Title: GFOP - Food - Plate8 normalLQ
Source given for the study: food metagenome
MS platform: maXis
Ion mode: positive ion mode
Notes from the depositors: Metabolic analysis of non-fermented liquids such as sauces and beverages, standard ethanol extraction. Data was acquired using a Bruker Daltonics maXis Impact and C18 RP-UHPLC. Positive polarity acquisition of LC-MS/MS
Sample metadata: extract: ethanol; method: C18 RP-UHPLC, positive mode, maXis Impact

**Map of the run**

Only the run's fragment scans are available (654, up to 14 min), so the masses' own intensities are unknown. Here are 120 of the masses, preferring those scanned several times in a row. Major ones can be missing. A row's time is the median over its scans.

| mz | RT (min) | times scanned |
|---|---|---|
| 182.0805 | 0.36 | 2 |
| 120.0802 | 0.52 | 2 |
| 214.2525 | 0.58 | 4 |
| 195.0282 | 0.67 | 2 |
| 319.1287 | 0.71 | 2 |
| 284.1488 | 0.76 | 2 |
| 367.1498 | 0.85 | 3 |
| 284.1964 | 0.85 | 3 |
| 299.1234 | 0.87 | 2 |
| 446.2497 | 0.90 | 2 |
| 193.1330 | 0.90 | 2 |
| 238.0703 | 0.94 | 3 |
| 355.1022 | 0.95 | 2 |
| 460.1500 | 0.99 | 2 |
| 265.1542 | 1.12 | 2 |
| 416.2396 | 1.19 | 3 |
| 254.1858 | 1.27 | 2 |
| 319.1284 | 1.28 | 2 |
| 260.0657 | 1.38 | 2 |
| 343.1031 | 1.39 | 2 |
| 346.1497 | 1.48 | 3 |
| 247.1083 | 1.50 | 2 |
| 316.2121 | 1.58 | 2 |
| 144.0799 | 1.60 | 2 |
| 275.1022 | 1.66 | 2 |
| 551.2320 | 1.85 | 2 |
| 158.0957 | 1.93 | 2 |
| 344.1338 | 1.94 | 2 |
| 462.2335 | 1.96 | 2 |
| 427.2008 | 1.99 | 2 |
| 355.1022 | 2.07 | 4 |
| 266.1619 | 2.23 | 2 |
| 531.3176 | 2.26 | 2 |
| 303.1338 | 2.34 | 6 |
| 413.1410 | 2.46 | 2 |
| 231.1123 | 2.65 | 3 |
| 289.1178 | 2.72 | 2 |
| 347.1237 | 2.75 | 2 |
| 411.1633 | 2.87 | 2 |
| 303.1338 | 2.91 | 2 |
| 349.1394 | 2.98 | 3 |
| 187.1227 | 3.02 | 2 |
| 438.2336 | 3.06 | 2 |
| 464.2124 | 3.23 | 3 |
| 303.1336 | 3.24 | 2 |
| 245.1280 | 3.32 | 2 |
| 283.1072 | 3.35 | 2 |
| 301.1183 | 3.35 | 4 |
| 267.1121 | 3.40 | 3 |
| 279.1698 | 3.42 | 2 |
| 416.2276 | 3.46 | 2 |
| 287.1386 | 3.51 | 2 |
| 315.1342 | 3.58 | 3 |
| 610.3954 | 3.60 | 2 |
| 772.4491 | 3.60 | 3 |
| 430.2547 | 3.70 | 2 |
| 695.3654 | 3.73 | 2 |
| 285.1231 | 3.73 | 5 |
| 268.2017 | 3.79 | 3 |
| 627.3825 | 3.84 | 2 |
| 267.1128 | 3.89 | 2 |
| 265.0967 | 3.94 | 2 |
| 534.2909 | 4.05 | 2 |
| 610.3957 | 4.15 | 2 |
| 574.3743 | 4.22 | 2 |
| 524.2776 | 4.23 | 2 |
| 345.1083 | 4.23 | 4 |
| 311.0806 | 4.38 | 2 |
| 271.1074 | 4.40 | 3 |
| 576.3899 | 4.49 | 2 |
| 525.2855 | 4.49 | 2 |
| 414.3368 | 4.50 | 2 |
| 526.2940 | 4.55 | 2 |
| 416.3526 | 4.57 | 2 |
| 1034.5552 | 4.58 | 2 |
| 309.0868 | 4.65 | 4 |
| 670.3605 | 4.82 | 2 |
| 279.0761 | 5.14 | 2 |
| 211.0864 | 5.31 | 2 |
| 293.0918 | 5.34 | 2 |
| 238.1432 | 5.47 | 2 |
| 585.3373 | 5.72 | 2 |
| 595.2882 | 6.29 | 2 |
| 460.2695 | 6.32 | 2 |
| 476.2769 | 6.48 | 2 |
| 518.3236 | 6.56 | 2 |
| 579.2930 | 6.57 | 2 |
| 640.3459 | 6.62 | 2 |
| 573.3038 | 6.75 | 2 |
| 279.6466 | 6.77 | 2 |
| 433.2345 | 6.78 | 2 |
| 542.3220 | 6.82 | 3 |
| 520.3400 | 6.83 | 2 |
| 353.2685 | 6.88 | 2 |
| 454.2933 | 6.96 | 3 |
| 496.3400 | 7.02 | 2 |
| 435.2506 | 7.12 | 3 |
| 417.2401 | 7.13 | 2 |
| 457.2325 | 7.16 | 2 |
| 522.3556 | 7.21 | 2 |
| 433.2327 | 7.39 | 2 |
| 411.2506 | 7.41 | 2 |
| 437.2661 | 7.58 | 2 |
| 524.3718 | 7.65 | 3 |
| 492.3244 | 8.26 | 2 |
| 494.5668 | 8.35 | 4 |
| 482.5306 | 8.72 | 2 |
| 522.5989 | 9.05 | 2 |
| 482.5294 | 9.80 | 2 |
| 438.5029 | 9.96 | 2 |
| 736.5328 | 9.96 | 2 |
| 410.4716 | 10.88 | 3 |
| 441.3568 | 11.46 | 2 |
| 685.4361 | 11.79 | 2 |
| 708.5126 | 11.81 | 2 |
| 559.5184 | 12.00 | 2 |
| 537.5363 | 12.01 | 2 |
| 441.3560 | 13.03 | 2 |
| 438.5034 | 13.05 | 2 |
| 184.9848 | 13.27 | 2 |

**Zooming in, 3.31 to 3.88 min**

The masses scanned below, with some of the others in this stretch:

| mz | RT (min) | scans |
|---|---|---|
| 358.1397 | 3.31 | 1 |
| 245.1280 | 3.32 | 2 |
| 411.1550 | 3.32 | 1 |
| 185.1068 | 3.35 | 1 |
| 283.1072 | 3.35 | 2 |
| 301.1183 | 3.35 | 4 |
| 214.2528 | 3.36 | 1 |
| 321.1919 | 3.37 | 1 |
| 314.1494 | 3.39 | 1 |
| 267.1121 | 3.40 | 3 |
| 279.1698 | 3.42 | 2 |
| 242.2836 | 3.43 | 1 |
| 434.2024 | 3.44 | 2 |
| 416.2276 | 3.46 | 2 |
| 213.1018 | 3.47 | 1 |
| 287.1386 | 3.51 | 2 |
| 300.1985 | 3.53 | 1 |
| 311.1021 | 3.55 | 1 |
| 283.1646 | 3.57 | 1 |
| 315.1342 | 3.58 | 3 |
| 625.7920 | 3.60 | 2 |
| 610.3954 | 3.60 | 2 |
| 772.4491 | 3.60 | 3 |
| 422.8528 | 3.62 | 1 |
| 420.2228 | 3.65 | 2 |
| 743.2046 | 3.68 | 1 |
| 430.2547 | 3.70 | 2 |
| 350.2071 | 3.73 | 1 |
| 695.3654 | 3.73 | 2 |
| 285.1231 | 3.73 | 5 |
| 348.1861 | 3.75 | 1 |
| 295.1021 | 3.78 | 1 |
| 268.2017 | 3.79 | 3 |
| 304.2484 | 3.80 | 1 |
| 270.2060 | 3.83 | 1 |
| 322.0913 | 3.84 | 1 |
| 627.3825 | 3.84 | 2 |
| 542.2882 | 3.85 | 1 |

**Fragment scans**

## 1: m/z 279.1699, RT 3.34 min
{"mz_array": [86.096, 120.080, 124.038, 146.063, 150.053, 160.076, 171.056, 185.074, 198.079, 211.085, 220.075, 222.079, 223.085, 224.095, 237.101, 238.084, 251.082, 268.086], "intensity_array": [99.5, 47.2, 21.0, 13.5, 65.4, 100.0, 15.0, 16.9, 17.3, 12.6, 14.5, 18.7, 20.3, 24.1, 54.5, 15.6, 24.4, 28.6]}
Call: Composition C15H23N2O3+; not identified further. This scan alone may not settle the call.

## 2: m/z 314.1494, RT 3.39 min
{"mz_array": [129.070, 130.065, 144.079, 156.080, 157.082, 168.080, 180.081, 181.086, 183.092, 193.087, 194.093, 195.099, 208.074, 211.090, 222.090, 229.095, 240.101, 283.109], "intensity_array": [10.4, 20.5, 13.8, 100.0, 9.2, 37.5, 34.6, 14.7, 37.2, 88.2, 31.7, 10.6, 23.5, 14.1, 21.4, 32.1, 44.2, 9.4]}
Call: C17H20N3O3+; most likely C17H19N3O3 as [M+H]+. No structure assigned. (p = 0.75)

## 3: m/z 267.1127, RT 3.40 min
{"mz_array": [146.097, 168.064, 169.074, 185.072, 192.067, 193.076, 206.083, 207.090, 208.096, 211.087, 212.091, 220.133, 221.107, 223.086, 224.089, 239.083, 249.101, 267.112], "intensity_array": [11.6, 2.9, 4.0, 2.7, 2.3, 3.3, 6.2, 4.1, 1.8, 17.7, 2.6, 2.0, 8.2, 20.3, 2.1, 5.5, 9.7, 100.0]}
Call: Mass differences fit H2O to 249.101, CH2O2 to 221.107, C2H4O2 to 207.090. C16H15N2O2+; most likely C16H14N2O2 as [M+H]+. No structure assigned. This scan alone may not settle the call. (p = 0.70)

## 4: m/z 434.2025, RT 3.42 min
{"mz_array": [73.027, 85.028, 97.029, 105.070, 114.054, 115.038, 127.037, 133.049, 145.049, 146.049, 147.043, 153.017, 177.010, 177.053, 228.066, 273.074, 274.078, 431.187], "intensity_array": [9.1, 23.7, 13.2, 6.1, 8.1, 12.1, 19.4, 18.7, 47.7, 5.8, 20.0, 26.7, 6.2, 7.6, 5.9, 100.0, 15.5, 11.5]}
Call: Composition C19H32NO10+; not identified further. (p = 0.99) Likely class: Organooxygen compounds.

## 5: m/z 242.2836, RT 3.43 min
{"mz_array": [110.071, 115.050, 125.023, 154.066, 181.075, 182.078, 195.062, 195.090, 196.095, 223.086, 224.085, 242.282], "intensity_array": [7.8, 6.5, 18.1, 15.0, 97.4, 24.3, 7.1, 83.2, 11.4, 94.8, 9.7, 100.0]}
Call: Best ion formula, uncertain: C16H36N+. Much of the strong signal is not assigned to this ion.

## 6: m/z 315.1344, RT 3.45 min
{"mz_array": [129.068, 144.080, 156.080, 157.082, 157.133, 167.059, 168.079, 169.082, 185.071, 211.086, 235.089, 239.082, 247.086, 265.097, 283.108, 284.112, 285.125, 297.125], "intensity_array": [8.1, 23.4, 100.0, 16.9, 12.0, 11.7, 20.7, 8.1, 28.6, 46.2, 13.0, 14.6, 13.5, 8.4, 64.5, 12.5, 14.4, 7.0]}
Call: Mass differences fit CH4O to 283.108. C17H19N2O4+; most likely C17H18N2O4 as [M+H]+. No structure assigned. This scan alone may not settle the call. (p = 0.80).
Structure candidates for C17H18N2O4 [M+H]+, most likely first:
COC(CC(=O)c1nccc2c1[nH]c1ccccc12)C(O)CO (in silico): 0.13
none of these: 0.87

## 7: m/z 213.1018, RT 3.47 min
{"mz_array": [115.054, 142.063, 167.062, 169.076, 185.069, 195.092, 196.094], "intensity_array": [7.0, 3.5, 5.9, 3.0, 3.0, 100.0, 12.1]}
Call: C13H13N2O+; most likely C13H12N2O as [M+H]+. No structure assigned. (p = 0.96).
Structure candidates for C13H12N2O [M+H]+, most likely first:
Cordysinin C, CC(O)c1nccc2c1[nH]c1ccccc12: 0.24
2-(9H-beta-Carbolin-1-yl)ethanol, OCCc1nccc2c1[nH]c1ccccc12: 0.17
2-(1H-perimidin-2-yl)ethanol, OCCC1=Nc2cccc3cccc(c23)N1: 0.06
1-(1H-perimidin-2-yl)ethanol, CC(O)C1=Nc2cccc3cccc(c23)N1: 0.05
none of these: 0.48

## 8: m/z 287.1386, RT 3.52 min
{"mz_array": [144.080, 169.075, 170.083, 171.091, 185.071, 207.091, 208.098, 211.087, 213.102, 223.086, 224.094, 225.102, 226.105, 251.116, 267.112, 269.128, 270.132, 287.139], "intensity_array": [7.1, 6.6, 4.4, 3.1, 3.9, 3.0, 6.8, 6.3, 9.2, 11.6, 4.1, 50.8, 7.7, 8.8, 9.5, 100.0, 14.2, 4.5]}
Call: C16H19N2O3+; most likely C16H18N2O3 as [M+H]+. No structure assigned. (p = 0.98)

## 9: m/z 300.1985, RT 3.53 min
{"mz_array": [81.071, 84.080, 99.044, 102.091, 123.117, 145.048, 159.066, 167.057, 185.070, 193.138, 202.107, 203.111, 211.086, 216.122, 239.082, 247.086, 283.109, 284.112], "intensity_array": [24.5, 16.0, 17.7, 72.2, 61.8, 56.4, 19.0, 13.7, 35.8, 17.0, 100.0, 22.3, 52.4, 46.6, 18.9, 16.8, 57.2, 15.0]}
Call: Probably not a sample metabolite as such: magnesium adduct ion, MgC12H31NO4Na+. (p = 0.56)

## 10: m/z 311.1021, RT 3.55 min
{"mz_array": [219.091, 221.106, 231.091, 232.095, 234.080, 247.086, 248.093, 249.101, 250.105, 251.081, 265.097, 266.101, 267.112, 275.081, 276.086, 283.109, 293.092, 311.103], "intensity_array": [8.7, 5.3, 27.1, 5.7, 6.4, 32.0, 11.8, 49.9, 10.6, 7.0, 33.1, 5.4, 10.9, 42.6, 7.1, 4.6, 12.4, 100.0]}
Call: C17H15N2O4+; most likely C17H14N2O4 as [M+H]+. No structure assigned. (p = 0.97)

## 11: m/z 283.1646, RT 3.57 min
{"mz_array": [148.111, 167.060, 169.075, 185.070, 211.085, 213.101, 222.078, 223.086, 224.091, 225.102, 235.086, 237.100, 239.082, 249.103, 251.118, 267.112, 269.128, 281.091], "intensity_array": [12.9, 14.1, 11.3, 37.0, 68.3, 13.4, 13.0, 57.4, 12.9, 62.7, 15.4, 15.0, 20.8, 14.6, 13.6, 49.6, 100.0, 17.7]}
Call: Fragments with one fitting formula: 148.111 C10H14N+.

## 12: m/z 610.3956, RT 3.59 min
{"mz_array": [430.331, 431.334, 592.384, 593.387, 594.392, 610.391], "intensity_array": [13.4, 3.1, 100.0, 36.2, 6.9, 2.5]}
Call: C33H56NO9+; most likely C33H55NO9 as [M+H]+. No structure assigned. (p = 0.97)

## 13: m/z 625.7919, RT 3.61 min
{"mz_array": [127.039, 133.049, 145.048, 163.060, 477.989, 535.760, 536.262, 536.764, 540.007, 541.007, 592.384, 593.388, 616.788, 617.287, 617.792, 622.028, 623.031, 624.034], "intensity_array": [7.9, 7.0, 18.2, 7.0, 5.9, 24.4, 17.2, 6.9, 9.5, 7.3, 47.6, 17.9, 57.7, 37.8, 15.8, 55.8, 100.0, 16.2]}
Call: Fragments with one fitting formula: 127.039 C6H7O3+.

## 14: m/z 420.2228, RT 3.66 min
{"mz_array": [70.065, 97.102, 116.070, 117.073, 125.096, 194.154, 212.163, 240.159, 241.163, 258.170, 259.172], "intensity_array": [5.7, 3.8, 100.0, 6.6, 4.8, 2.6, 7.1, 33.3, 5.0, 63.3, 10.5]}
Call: C19H34NO9+; most likely C19H33NO9 as [M+H]+. No structure assigned. (p = 0.91)

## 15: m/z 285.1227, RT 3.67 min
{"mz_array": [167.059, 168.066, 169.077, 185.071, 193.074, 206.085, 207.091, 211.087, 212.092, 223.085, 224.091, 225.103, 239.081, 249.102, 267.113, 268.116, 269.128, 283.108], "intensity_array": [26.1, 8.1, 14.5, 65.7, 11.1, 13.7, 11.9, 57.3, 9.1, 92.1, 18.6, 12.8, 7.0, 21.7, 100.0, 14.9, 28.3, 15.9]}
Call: C16H17N2O3+; most likely C16H16N2O3 as [M+H]+. No structure assigned. (p = 0.98). Likely class: Harmala alkaloids.
Structure candidates for C16H16N2O3 [M+H]+, most likely first:
Fusarindole D, O=C(CCC(O)CO)c1nccc2c1[nH]c1ccccc12: 0.18
CC(O)C(O)CC(=O)c1nccc2c1[nH]c1ccccc12 (in silico): 0.13
Fusarindole E, O=C(c1nccc2c1[nH]c1ccccc12)C(O)CCCO: 0.06
none of these: 0.63

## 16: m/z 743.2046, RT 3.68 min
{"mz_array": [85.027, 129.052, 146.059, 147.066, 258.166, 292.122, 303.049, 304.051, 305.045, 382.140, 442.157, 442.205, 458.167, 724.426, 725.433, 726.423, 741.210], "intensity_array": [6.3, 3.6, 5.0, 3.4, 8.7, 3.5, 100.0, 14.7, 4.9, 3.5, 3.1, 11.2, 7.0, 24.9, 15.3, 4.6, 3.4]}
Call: Fragments with one fitting formula: 85.027 C4H5O2+. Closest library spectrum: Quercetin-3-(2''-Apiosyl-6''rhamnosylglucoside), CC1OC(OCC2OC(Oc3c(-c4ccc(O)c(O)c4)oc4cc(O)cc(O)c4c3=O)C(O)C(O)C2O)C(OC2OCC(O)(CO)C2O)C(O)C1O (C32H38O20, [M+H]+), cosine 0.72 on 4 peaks; too weak to name it.

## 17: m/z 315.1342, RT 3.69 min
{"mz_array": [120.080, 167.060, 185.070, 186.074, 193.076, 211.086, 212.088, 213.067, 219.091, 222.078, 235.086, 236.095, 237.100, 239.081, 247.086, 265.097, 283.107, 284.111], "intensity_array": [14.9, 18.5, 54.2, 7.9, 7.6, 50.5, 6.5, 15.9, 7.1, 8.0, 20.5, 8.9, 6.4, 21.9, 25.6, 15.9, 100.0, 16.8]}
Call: C17H19N2O4+; most likely C17H18N2O4 as [M+H]+. No structure assigned. (p = 0.94). Likely class: Harmala alkaloids.
Structure candidates for C17H18N2O4 [M+H]+, most likely first:
COC(CC(=O)c1nccc2c1[nH]c1ccccc12)C(O)CO (in silico): 0.18
none of these: 0.82

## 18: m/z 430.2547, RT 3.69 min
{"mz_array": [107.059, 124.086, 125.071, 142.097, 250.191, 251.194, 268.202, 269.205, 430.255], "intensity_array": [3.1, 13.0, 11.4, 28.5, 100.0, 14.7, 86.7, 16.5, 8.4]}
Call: C20H36N3O7+; most likely C20H35N3O7 as [M+H]+. No structure assigned. (p = 0.99).
Structure candidates for C20H35N3O7 [M+H]+, most likely first:
CCCCCCCC(=O)NC(COC1OC(CO)C(O)C(O)C1O)Cc1cnc[nH]1 (in silico): 0.22
none of these: 0.78

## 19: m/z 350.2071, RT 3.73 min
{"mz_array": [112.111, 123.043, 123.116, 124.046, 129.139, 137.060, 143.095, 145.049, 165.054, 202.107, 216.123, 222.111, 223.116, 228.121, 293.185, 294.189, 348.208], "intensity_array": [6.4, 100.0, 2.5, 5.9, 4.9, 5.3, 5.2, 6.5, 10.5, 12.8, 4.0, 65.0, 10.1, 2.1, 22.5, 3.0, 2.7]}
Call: Fragments with one fitting formula: 112.111 C7H14N+. Candidate ion formulas, none certain: C18H28N3O4+ 0.48.

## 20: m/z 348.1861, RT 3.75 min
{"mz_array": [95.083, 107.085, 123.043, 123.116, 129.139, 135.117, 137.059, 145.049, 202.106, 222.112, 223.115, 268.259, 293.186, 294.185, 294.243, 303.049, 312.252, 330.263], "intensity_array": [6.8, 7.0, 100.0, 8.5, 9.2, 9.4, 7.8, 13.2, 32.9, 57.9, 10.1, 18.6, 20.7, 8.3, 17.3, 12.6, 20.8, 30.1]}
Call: Fragments with one fitting formula: 135.117 C10H15+, 129.139 C7H17N2+, 123.116 C9H15+, 107.085 C8H11+.

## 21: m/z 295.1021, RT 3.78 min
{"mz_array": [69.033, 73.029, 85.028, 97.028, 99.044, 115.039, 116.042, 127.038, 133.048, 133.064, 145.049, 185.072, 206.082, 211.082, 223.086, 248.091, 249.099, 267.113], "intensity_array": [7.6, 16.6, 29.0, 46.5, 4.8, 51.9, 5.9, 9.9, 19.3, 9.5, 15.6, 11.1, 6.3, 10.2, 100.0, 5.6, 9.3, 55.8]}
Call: Mass differences fit C6H12O6 to 115.039. Composition C11H19O9+; not identified further. Much of the strong signal is not assigned to this ion.

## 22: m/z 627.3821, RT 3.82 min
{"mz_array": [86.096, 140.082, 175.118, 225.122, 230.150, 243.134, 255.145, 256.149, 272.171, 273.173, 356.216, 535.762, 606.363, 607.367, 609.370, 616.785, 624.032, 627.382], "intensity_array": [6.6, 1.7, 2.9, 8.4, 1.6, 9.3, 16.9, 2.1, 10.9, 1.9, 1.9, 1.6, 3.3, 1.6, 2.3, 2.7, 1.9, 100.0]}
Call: Mass differences fit H2O to 609.370. C28H51N8O8+; most likely C28H50N8O8 as [M+H]+. No structure assigned. (p = 0.80)

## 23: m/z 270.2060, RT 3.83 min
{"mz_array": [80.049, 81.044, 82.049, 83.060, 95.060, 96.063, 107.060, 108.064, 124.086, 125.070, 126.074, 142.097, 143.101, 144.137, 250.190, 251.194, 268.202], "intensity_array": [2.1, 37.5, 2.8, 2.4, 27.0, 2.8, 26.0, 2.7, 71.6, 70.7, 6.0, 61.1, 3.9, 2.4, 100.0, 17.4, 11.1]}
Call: No annotation.

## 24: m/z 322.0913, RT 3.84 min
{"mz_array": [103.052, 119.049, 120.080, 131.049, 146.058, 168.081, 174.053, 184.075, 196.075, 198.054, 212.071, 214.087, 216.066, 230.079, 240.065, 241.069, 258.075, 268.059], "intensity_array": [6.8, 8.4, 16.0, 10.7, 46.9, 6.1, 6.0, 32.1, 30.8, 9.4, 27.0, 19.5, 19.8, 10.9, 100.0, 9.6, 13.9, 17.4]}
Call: Mass differences fit 3 H2O to 268.059, CH2O2 + H2O to 258.075, C6H8O6 to 146.058. Fragments with one fitting formula: 120.080 C8H10N+. Often a marker: 120.080 (phenylalanine immonium); isomers are possible. Candidate ion formulas, none certain: C15H16NO7+ 0.84.

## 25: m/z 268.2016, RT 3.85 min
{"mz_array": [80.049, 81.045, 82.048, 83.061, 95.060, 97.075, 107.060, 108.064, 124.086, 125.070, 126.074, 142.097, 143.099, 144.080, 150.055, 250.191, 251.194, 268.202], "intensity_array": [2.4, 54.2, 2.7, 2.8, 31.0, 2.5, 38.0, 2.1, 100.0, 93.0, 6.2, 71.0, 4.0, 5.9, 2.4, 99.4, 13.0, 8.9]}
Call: Mass differences fit H2O to 250.191. Tentatively CCCCCCCC(=O)NC(CO)Cc1cnc[nH]1 (C14H25N3O2, [M+H]+). (p = 0.64). Likely class: Fatty Acyls.
Structure candidates for C14H25N3O2 [M+H]+, most likely first:
CCCCCCCC(=O)NC(CO)Cc1cnc[nH]1: 0.64
none of these: 0.36

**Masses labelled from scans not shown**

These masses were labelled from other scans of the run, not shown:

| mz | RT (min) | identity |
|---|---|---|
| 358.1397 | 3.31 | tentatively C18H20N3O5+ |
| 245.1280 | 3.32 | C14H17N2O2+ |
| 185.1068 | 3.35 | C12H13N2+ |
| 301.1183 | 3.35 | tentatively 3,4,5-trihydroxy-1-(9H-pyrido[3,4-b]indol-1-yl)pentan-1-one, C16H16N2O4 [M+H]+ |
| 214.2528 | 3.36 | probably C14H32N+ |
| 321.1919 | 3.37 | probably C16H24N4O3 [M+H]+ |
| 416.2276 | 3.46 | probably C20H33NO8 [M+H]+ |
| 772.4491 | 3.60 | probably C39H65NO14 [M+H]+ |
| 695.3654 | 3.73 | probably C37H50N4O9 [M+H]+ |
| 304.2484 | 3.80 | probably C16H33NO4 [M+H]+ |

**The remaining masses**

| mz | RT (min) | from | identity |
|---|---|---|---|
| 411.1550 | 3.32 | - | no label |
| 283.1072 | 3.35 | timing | probably [M+H-H2O]+ of the molecule that gives 301.1183 (C16H16N2O4) |
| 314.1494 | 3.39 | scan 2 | probably C17H19N3O3 [M+H]+ |
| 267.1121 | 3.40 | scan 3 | probably C16H14N2O2 [M+H]+ |
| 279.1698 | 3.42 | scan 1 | probably C15H23N2O3+ |
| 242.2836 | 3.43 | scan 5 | tentatively C16H36N+ (the spectrum may be mixed) |
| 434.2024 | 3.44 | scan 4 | C19H32NO10+ |
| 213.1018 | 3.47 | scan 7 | probably C13H12N2O [M+H]+ |
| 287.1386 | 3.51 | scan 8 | probably C16H18N2O3 [M+H]+ |
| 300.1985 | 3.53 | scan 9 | probably a magnesium adduct ion |
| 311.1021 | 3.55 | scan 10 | probably C17H14N2O4 [M+H]+ |
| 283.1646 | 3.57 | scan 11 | no label |
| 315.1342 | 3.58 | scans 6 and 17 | probably C17H18N2O4 [M+H]+ |
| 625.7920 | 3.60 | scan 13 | no label |
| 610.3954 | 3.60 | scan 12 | probably C33H55NO9 [M+H]+ |
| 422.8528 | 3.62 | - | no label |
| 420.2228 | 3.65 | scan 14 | probably C19H33NO9 [M+H]+ |
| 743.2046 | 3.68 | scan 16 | no label |
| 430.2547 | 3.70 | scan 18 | probably C20H35N3O7 [M+H]+ |
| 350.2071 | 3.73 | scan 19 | no label |
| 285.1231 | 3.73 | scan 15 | probably C16H16N2O3 [M+H]+ |
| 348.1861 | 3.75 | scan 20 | no label |
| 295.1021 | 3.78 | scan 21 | probably C11H19O9+ (the spectrum may be mixed) |
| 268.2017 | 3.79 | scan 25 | tentatively CCCCCCCC(=O)NC(CO)Cc1cnc[nH]1, C14H25N3O2 [M+H]+ |
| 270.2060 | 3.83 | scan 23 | no label |
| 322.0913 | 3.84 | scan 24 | no label |
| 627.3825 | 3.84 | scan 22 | probably C28H50N8O8 [M+H]+ |
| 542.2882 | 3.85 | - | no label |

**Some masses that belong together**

- At 3.35 min, 2 masses probably come from one molecule, tentatively 3,4,5-trihydroxy-1-(9H-pyrido[3,4-b]indol-1-yl)pentan-1-one (C16H16N2O4): 301.1183 [M+H]+ and 283.1072 [M+H-H2O]+.